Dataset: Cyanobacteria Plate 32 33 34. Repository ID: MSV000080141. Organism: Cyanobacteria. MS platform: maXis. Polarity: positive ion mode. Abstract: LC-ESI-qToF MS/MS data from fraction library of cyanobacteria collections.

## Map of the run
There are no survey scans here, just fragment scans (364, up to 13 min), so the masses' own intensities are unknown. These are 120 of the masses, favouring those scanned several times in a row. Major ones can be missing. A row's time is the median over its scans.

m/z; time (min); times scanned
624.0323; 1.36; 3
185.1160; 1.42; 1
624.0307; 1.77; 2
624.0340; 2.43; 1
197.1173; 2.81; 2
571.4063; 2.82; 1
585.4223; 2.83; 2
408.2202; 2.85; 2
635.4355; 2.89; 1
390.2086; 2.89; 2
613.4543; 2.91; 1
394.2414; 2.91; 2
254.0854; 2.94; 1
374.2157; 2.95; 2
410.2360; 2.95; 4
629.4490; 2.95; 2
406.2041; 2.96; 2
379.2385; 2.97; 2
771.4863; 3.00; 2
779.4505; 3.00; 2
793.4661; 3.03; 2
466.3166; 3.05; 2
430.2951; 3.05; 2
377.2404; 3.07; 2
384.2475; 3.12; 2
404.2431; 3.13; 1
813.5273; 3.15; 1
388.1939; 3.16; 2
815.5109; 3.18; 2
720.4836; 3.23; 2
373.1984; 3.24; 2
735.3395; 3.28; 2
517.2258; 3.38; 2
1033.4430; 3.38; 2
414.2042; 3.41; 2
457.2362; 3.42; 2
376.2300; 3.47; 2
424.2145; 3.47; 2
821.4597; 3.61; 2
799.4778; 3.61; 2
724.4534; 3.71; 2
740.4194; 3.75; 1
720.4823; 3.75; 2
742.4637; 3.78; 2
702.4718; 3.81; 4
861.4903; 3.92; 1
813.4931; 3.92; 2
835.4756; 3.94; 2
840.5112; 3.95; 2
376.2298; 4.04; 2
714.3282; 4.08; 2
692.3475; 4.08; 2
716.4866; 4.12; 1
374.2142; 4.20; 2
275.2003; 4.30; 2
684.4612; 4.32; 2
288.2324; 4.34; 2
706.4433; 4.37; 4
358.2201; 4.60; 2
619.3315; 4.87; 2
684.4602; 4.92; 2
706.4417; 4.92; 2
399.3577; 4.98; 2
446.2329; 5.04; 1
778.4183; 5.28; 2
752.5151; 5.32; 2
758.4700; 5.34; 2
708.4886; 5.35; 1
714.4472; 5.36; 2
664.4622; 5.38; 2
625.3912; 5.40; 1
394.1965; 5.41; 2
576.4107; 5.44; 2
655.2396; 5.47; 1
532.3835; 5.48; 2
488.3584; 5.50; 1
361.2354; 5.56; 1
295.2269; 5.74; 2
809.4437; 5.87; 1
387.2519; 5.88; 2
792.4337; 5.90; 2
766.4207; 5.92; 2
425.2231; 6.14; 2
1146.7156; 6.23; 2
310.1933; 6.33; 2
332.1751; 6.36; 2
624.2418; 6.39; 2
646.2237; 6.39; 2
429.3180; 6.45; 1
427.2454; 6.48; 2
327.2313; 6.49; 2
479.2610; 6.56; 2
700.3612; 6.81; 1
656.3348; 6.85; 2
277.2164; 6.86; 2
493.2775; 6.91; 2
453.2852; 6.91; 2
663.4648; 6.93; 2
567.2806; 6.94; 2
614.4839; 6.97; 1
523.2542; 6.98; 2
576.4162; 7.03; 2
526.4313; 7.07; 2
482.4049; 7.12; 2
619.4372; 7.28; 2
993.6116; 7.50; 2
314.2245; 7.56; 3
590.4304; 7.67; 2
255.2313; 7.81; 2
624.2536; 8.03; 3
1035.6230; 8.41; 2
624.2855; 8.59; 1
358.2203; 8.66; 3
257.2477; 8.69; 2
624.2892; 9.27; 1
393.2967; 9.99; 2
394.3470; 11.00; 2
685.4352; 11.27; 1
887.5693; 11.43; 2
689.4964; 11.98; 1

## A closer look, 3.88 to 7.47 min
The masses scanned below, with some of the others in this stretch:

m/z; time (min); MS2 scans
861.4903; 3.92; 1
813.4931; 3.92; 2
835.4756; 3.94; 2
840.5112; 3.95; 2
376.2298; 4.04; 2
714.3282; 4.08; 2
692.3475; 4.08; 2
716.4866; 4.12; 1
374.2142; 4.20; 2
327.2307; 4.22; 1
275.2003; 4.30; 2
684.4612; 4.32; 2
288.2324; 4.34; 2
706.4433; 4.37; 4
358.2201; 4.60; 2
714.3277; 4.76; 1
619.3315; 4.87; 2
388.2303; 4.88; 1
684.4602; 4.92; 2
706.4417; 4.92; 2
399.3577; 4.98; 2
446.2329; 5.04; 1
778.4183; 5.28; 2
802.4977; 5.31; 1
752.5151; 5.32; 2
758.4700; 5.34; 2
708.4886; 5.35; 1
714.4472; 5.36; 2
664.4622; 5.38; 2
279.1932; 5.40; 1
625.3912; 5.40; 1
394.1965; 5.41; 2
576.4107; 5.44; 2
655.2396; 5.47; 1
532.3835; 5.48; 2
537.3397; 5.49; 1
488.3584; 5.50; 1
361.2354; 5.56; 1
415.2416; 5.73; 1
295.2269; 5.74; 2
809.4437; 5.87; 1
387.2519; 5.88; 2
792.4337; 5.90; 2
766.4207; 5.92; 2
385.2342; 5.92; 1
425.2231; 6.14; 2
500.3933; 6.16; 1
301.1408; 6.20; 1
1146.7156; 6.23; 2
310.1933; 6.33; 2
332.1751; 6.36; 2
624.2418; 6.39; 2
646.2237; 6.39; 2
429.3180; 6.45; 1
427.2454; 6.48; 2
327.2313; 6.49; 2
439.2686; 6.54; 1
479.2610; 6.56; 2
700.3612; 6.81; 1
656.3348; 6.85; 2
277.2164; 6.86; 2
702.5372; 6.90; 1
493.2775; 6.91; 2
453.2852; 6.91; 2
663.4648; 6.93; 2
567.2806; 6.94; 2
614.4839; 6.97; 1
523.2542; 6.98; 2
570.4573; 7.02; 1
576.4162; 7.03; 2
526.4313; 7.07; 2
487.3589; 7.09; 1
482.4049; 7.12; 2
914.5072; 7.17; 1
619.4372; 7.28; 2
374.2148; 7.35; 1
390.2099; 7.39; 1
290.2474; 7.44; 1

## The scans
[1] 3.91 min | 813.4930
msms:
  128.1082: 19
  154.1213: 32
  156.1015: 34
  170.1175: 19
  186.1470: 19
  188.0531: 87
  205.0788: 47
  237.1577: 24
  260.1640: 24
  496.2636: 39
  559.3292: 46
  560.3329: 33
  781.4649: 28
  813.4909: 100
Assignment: Likely formula C43H68N6O7S ([M+H]+, ion C43H69N6O7S+).
Ranked candidates for C43H68N6O7S [M+H]+:
CCC(C)C(C(CC(=O)N1CCCC1C(OC)C(C)C(=O)NC(Cc1ccccc1)c1nccs1)OC)N(C)C(=O)C(NC(=O)C(C(C)C)N(C)C(C)=O)C(C)C (14%)
something else (86%)

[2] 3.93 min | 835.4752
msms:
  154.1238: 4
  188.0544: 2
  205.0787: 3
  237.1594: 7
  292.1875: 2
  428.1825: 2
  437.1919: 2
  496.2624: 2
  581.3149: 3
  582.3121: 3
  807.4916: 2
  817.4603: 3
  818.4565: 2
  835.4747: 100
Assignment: Elutes with scan 1, and the two masses fit one molecule, C43H68N6O7S, as [M+H]+ there and [M+Na]+ here. The ion is then C43H68N6NaO7S+.

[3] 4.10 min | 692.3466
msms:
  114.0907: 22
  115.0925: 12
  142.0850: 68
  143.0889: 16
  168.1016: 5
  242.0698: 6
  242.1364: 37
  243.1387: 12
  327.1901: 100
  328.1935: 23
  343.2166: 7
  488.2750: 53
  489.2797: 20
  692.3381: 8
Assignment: Tentative composition C37H50N5O6S+. Another ion of the same compound would help confirm this.

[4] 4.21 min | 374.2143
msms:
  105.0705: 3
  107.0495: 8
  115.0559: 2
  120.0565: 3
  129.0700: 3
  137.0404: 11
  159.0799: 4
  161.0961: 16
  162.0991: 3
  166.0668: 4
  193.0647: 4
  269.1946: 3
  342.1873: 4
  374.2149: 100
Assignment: Neutral losses: CH4O to 342.1873. Low-mass fragments fit 129.0700 C10H9+, 107.0495 C7H7O+, 105.0705 C8H9+.

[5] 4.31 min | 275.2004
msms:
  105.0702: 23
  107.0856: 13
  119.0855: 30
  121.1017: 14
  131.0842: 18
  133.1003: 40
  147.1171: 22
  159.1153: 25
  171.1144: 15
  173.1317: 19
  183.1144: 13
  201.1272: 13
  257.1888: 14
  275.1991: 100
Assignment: Composition C18H27O2+; not identified further.

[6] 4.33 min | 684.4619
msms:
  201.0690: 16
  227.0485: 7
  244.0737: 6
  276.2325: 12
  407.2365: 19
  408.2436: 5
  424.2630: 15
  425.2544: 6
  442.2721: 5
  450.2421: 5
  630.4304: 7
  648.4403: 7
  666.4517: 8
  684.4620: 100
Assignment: Neutral losses: H2O to 666.4517, 2 H2O to 648.4403, 3 H2O to 630.4304. Candidate ion formulas, none certain: C37H67NO8P+ 0.75; C44H62NO5+ 0.22. If right, neutral C37H66NO8P, [M+H]+.

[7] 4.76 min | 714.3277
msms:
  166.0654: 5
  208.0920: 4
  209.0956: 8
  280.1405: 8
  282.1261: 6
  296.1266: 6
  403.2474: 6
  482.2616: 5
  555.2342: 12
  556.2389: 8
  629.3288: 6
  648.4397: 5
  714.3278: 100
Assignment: Likely formula C37H49N5O6S ([M+Na]+, ion C37H49N5NaO6S+). A better scan would help confirm this.

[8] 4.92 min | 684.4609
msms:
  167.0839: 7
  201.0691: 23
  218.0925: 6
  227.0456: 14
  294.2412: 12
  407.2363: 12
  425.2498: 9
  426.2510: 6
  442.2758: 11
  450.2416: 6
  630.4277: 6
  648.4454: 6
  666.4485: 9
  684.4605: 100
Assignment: Neutral losses: H2O to 666.4485, 3 H2O to 630.4277.

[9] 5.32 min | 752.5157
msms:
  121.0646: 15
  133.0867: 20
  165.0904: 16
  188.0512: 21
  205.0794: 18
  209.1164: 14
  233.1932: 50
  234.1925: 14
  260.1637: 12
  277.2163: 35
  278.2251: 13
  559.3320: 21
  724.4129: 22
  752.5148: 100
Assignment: Tentative composition C38H74NO13+. Another ion of the same compound would help confirm this.

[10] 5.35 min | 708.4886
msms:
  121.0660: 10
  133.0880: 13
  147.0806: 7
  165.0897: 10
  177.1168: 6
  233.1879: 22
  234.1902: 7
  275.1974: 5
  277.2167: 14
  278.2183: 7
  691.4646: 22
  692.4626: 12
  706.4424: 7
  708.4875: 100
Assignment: Tentative composition C36H70NO12+. A better scan would help confirm this.

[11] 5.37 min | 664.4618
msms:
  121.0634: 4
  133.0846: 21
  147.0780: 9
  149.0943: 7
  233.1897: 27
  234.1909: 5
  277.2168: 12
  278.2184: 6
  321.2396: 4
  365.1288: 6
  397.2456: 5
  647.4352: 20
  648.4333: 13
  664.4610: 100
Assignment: Composition C34H66NO11+; not identified further.

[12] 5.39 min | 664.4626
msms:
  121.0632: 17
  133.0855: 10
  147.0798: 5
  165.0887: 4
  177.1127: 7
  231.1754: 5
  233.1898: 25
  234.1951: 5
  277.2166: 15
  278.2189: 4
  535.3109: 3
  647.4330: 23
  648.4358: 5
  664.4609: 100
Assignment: Neutral losses: NH3 to 647.4330. Tentatively Oxtoxynol-10, CC(C)(C)CC(C)(C)c1ccc(OCCOCCOCCOCCOCCOCCOCCOCCOCCOCCO)cc1 (C34H62O11, [M+NH4]+).
Ranked candidates for C34H62O11 [M+NH4]+:
Oxtoxynol-10, CC(C)(C)CC(C)(C)c1ccc(OCCOCCOCCOCCOCCOCCOCCOCCOCCOCCO)cc1 (57%)
CCCCCCCCc1ccc(OCCOCCOCCOCCOCCOCCOCCOCCOCCOCCO)cc1 (10%)
CCCCCC(C)(C)c1ccc(OCCOCCOCCOCCOCCOCCOCCOCCOCCOCCO)cc1 (4%)
something else (29%)

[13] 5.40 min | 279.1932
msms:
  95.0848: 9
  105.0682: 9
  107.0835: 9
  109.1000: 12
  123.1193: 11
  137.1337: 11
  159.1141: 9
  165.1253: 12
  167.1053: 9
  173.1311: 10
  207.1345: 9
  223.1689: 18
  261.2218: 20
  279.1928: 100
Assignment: Tentative composition C15H28NaO3+.

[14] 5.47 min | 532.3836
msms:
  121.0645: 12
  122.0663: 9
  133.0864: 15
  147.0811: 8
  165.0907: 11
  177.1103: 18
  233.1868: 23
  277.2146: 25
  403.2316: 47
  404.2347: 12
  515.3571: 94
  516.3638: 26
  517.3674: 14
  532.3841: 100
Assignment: Neutral losses: NH3 to 515.3571. Likely CC(C)(C)CC(C)(C)c1ccc(OCCOCCOCCOCCOCCOCCOCCO)cc1 (C28H50O8, [M+NH4]+).
Ranked candidates for C28H50O8 [M+NH4]+:
CC(C)(C)CC(C)(C)c1ccc(OCCOCCOCCOCCOCCOCCOCCO)cc1 (75%)
CCCCCC(C)(C)c1ccc(OCCOCCOCCOCCOCCOCCOCCO)cc1 (4%)
something else (21%)

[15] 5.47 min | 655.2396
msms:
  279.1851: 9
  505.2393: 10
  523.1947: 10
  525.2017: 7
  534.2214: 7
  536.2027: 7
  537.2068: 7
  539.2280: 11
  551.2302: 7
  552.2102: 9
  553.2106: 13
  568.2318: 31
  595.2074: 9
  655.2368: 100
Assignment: Neutral losses: C5H8O4 to 523.1947.

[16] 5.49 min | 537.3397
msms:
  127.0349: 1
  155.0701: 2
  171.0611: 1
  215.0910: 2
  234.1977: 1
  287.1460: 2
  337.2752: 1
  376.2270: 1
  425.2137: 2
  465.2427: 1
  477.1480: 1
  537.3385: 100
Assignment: Elutes with scan 14, and the two masses fit one molecule, C28H50O8, as [M+NH4]+ there and [M+Na]+ here. Likely CC(C)(C)CC(C)(C)c1ccc(OCCOCCOCCOCCOCCOCCOCCO)cc1 (C28H50O8, [M+Na]+).
Ranked candidates for C28H50O8 [M+Na]+:
CC(C)(C)CC(C)(C)c1ccc(OCCOCCOCCOCCOCCOCCOCCO)cc1 (70%)
something else (30%)

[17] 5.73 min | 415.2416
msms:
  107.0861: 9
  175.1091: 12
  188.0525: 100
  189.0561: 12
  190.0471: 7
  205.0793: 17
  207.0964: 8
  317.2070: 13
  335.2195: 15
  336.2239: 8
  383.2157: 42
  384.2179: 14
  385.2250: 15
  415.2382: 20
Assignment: Neutral losses: CH4O to 383.2157. Low-mass fragments fit 107.0861 C8H11+.

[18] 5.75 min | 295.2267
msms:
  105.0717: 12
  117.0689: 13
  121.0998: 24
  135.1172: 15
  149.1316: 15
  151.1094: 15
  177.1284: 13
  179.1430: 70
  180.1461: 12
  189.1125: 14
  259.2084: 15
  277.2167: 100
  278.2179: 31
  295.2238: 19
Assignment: Likely formula C18H30O3 ([M+H]+, ion C18H31O3+).

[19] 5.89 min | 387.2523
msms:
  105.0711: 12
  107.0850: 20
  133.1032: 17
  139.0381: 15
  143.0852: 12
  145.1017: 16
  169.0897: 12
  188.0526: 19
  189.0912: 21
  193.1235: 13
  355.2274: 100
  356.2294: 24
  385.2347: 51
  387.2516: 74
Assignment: Low-mass fragments fit 145.1017 C11H13+, 143.0852 C11H11+, 107.0850 C8H11+.

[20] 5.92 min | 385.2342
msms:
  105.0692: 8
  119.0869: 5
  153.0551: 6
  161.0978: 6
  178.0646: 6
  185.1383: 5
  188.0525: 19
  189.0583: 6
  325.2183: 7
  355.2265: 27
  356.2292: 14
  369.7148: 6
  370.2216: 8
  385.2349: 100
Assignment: Tentative composition C22H34NaO4+.

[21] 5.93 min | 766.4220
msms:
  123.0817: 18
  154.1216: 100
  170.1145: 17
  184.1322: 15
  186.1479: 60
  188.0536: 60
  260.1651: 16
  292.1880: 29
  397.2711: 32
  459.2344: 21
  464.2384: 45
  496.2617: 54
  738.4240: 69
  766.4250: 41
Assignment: Neutral losses: CO to 738.4240.

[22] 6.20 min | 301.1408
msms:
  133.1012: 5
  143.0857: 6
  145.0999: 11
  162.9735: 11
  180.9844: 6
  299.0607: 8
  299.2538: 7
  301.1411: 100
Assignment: Tentative composition C16H22NaO4+.

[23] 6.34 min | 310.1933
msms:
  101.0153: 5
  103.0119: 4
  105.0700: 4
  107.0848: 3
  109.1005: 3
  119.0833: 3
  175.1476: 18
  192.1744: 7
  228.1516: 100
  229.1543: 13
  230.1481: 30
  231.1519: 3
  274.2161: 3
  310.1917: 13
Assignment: Likely Janthielamide, CC(C)=CC(=O)NCCC(C)C=CCC(C)C=CC=CCl or a close isomer (C18H28ClNO, [M+H]+).

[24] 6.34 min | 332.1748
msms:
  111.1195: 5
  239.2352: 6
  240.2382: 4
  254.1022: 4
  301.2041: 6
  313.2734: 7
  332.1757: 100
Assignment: Appears at about the same time as scan 23, and the two masses fit one molecule, C18H28ClNO, as [M+H]+ there and [M+Na]+ here. That would make the ion C18H28ClNNaO+.

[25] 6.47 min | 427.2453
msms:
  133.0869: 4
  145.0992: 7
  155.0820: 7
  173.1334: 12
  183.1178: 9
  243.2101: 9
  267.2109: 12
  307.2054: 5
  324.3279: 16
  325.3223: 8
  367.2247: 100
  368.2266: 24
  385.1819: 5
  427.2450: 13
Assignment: Likely formula C24H36O5 ([M+Na]+, ion C24H36NaO5+).

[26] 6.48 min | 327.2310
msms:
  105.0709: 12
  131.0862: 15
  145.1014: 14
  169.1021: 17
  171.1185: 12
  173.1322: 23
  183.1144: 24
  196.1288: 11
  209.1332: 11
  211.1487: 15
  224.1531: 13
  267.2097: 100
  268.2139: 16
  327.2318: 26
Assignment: Composition C22H31O2+; not identified further.

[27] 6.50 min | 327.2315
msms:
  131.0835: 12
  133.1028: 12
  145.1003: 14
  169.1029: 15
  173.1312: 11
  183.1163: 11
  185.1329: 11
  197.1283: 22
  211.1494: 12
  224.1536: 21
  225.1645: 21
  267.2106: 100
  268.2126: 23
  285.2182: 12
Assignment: Neutral losses: C2H4O2 to 267.2106. Likely formula C20H32O2 ([M+Na]+, ion C20H32NaO2+). A better scan would help confirm this.

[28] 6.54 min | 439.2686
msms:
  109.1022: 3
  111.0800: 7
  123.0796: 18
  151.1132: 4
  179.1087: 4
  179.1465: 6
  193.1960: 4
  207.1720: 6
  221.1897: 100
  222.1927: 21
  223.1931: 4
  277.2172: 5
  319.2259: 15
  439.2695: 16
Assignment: Tentative composition C24H39O7+.

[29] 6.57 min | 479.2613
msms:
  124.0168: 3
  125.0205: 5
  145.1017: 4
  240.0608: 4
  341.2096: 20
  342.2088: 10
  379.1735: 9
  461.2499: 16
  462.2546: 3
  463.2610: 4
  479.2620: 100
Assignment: Neutral losses: H2O to 461.2499. Likely formula C24H40O8 ([M+Na]+, ion C24H40NaO8+). A better scan would help confirm this.

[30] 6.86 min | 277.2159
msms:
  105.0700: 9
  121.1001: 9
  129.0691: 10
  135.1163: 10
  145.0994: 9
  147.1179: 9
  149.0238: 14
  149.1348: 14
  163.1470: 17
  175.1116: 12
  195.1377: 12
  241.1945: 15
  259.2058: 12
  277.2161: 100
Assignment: Composition C18H29O2+; not identified further.

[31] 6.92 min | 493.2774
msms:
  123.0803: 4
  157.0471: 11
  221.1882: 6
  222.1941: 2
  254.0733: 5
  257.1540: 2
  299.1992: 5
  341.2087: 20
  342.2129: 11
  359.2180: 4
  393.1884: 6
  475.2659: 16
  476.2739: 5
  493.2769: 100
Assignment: Neutral losses: H2O to 475.2659. Likely formula C25H42O8 ([M+Na]+, ion C25H42NaO8+).
Ranked candidates for C25H42O8 [M+Na]+:
CCCCCC(O)C=CC1C(=O)CC(O)C1CCCCCCC(=O)OC(CO)COC(C)=O (16%)
CCCCCC(O)C=CC1C(=O)CC(O)C1CCCCCCC(=O)OCC(CO)OC(C)=O (13%)
CCCCCC(O)C=CC1C(=O)CC(O)C1CCCCCCC(=O)OCC(O)COC(C)=O (10%)
something else (61%)

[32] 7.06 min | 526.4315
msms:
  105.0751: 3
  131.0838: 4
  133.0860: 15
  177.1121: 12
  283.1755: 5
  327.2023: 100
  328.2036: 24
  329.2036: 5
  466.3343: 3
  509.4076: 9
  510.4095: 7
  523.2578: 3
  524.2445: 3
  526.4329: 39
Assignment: Likely formula C27H56O8 ([M+NH4]+, ion C27H60NO8+).
Ranked candidates for C27H56O8 [M+NH4]+:
CCCCCCCCCCCC(C)OCCOCCOCCOCCOCCOCCOCCO (in silico) (7%)
CCCCC(CCCC)(CCCC)OCCOCCOCCOCCOCCOCCOCCO (3%)
CCCCCCC(CCCCCC)OCCOCCOCCOCCOCCOCCOCCO (in silico) (3%)
CCCCCCCCCCC(CC)OCCOCCOCCOCCOCCOCCOCCO (in silico) (3%)
something else (84%)

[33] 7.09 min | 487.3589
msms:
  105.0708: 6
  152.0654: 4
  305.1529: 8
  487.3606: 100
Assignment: Tentative composition C25H52NaO7+. Another ion of the same compound would help confirm this.

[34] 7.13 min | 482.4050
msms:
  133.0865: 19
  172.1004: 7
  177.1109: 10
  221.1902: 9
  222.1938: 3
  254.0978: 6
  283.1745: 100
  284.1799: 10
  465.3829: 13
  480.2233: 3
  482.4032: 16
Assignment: Likely formula C25H52O7 ([M+NH4]+, ion C25H56NO7+). Likely class: Organooxygen compounds.

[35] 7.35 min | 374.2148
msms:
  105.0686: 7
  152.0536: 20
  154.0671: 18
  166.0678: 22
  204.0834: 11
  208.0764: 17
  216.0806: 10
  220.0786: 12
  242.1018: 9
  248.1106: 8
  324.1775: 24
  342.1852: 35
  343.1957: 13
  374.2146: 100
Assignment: Tentative composition C22H32NO2S+.

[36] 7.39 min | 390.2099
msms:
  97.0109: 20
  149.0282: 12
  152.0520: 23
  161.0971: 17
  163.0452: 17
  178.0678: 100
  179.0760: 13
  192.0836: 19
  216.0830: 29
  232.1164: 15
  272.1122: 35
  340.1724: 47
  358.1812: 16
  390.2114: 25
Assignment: Tentative composition C22H32NO3S+.

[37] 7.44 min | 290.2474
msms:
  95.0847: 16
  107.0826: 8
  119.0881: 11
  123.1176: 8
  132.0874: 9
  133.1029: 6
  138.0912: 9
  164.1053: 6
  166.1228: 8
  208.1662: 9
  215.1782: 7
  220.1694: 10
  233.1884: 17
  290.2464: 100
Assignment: Tentative composition C19H32NO+.

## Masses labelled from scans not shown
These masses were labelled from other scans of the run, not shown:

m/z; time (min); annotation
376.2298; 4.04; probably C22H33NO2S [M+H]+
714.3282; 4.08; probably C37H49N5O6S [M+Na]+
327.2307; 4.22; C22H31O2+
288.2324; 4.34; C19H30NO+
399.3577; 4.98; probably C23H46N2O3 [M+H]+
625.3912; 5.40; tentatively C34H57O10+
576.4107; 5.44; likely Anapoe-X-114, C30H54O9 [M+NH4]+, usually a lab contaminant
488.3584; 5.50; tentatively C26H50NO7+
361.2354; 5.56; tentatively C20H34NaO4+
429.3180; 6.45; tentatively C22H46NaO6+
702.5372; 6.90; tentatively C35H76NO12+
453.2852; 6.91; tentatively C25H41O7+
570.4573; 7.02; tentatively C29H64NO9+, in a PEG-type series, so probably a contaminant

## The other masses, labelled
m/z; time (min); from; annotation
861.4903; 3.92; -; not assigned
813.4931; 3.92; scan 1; probably C43H68N6O7S [M+H]+
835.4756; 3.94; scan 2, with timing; probably [M+Na]+ of the molecule that gives 813.4931 (C43H68N6O7S)
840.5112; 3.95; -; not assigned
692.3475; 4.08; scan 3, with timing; probably [M+H]+ of the molecule that gives 714.3282 (C37H49N5O6S)
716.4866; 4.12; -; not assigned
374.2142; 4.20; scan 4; not assigned
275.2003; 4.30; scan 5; C18H27O2+
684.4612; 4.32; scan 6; not assigned
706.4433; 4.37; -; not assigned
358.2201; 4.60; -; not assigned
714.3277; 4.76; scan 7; probably C37H49N5O6S [M+Na]+
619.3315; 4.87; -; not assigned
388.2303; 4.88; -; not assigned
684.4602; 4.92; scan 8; not assigned
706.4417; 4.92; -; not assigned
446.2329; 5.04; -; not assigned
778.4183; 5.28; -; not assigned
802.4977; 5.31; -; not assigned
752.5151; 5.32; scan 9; tentatively C38H74NO13+
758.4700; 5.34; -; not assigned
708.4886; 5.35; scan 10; tentatively C36H70NO12+
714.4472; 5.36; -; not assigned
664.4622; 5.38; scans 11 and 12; tentatively Oxtoxynol-10, C34H62O11 [M+NH4]+, usually a lab contaminant
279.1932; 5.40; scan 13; tentatively C15H28NaO3+
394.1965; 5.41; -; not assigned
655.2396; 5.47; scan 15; not assigned
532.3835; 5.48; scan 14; likely CC(C)(C)CC(C)(C)c1ccc(OCCOCCOCCOCCOCCOCCOCCO)cc1, C28H50O8 [M+NH4]+, usually a lab contaminant
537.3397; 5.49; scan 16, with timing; probably [M+Na]+ of the molecule that gives 532.3835 (C28H50O8), usually a lab contaminant
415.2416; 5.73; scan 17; not assigned
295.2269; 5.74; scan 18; probably C18H30O3 [M+H]+
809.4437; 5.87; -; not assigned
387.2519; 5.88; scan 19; not assigned
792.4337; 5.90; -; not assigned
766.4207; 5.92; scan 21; not assigned
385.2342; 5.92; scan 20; tentatively C22H34NaO4+
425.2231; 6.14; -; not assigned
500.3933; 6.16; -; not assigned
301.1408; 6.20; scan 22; tentatively C16H22NaO4+
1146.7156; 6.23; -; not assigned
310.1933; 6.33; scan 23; likely Janthielamide or an isomer, C18H28ClNO [M+H]+
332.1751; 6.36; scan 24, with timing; probably [M+Na]+ of the molecule that gives 310.1933 (likely Janthielamide or an isomer)
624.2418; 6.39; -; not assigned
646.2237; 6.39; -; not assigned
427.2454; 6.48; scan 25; probably C24H36O5 [M+Na]+
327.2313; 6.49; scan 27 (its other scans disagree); probably C20H32O2 [M+Na]+
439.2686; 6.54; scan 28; tentatively C24H39O7+
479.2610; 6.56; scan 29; probably C24H40O8 [M+Na]+
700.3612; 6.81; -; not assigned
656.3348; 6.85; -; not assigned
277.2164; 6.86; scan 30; C18H29O2+
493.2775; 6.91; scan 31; probably C25H42O8 [M+Na]+
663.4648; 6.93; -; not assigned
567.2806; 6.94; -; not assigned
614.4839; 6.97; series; probably an ethoxylated polymer, one of a series with steps of C2H4O
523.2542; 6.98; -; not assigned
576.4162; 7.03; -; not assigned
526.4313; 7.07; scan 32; probably C27H56O8 [M+NH4]+, in a PEG-type series, so probably a contaminant
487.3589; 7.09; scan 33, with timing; probably [M+Na]+ of the molecule that gives 482.4049 (C25H52O7), in a PEG-type series, so probably a contaminant
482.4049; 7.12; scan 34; probably C25H52O7 [M+NH4]+, in a PEG-type series, so probably a contaminant
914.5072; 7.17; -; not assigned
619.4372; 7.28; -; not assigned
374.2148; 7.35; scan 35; tentatively C22H32NO2S+
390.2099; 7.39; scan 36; tentatively C22H32NO3S+
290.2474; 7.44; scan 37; tentatively C19H32NO+

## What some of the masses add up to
- At 3.92 min, 2 masses probably come from one molecule, C43H68N6O7S: 813.4931 [M+H]+ and 835.4756 [M+Na]+.
- At 4.08 min, 2 masses probably come from one molecule, C37H49N5O6S: 714.3282 [M+Na]+ and 692.3475 [M+H]+.
- At 5.48 min, 2 masses probably come from one molecule, likely CC(C)(C)CC(C)(C)c1ccc(OCCOCCOCCOCCOCCOCCOCCO)cc1 (C28H50O8), usually a lab contaminant: 532.3835 [M+NH4]+ and 537.3397 [M+Na]+.
- At 6.33 min, 2 masses probably come from one molecule, likely Janthielamide or an isomer (C18H28ClNO): 310.1933 [M+H]+ and 332.1751 [M+Na]+.
- At 7.12 min, 2 masses probably come from one molecule, C25H52O7, in a PEG-type series, so probably a contaminant: 482.4049 [M+NH4]+ and 487.3589 [M+Na]+.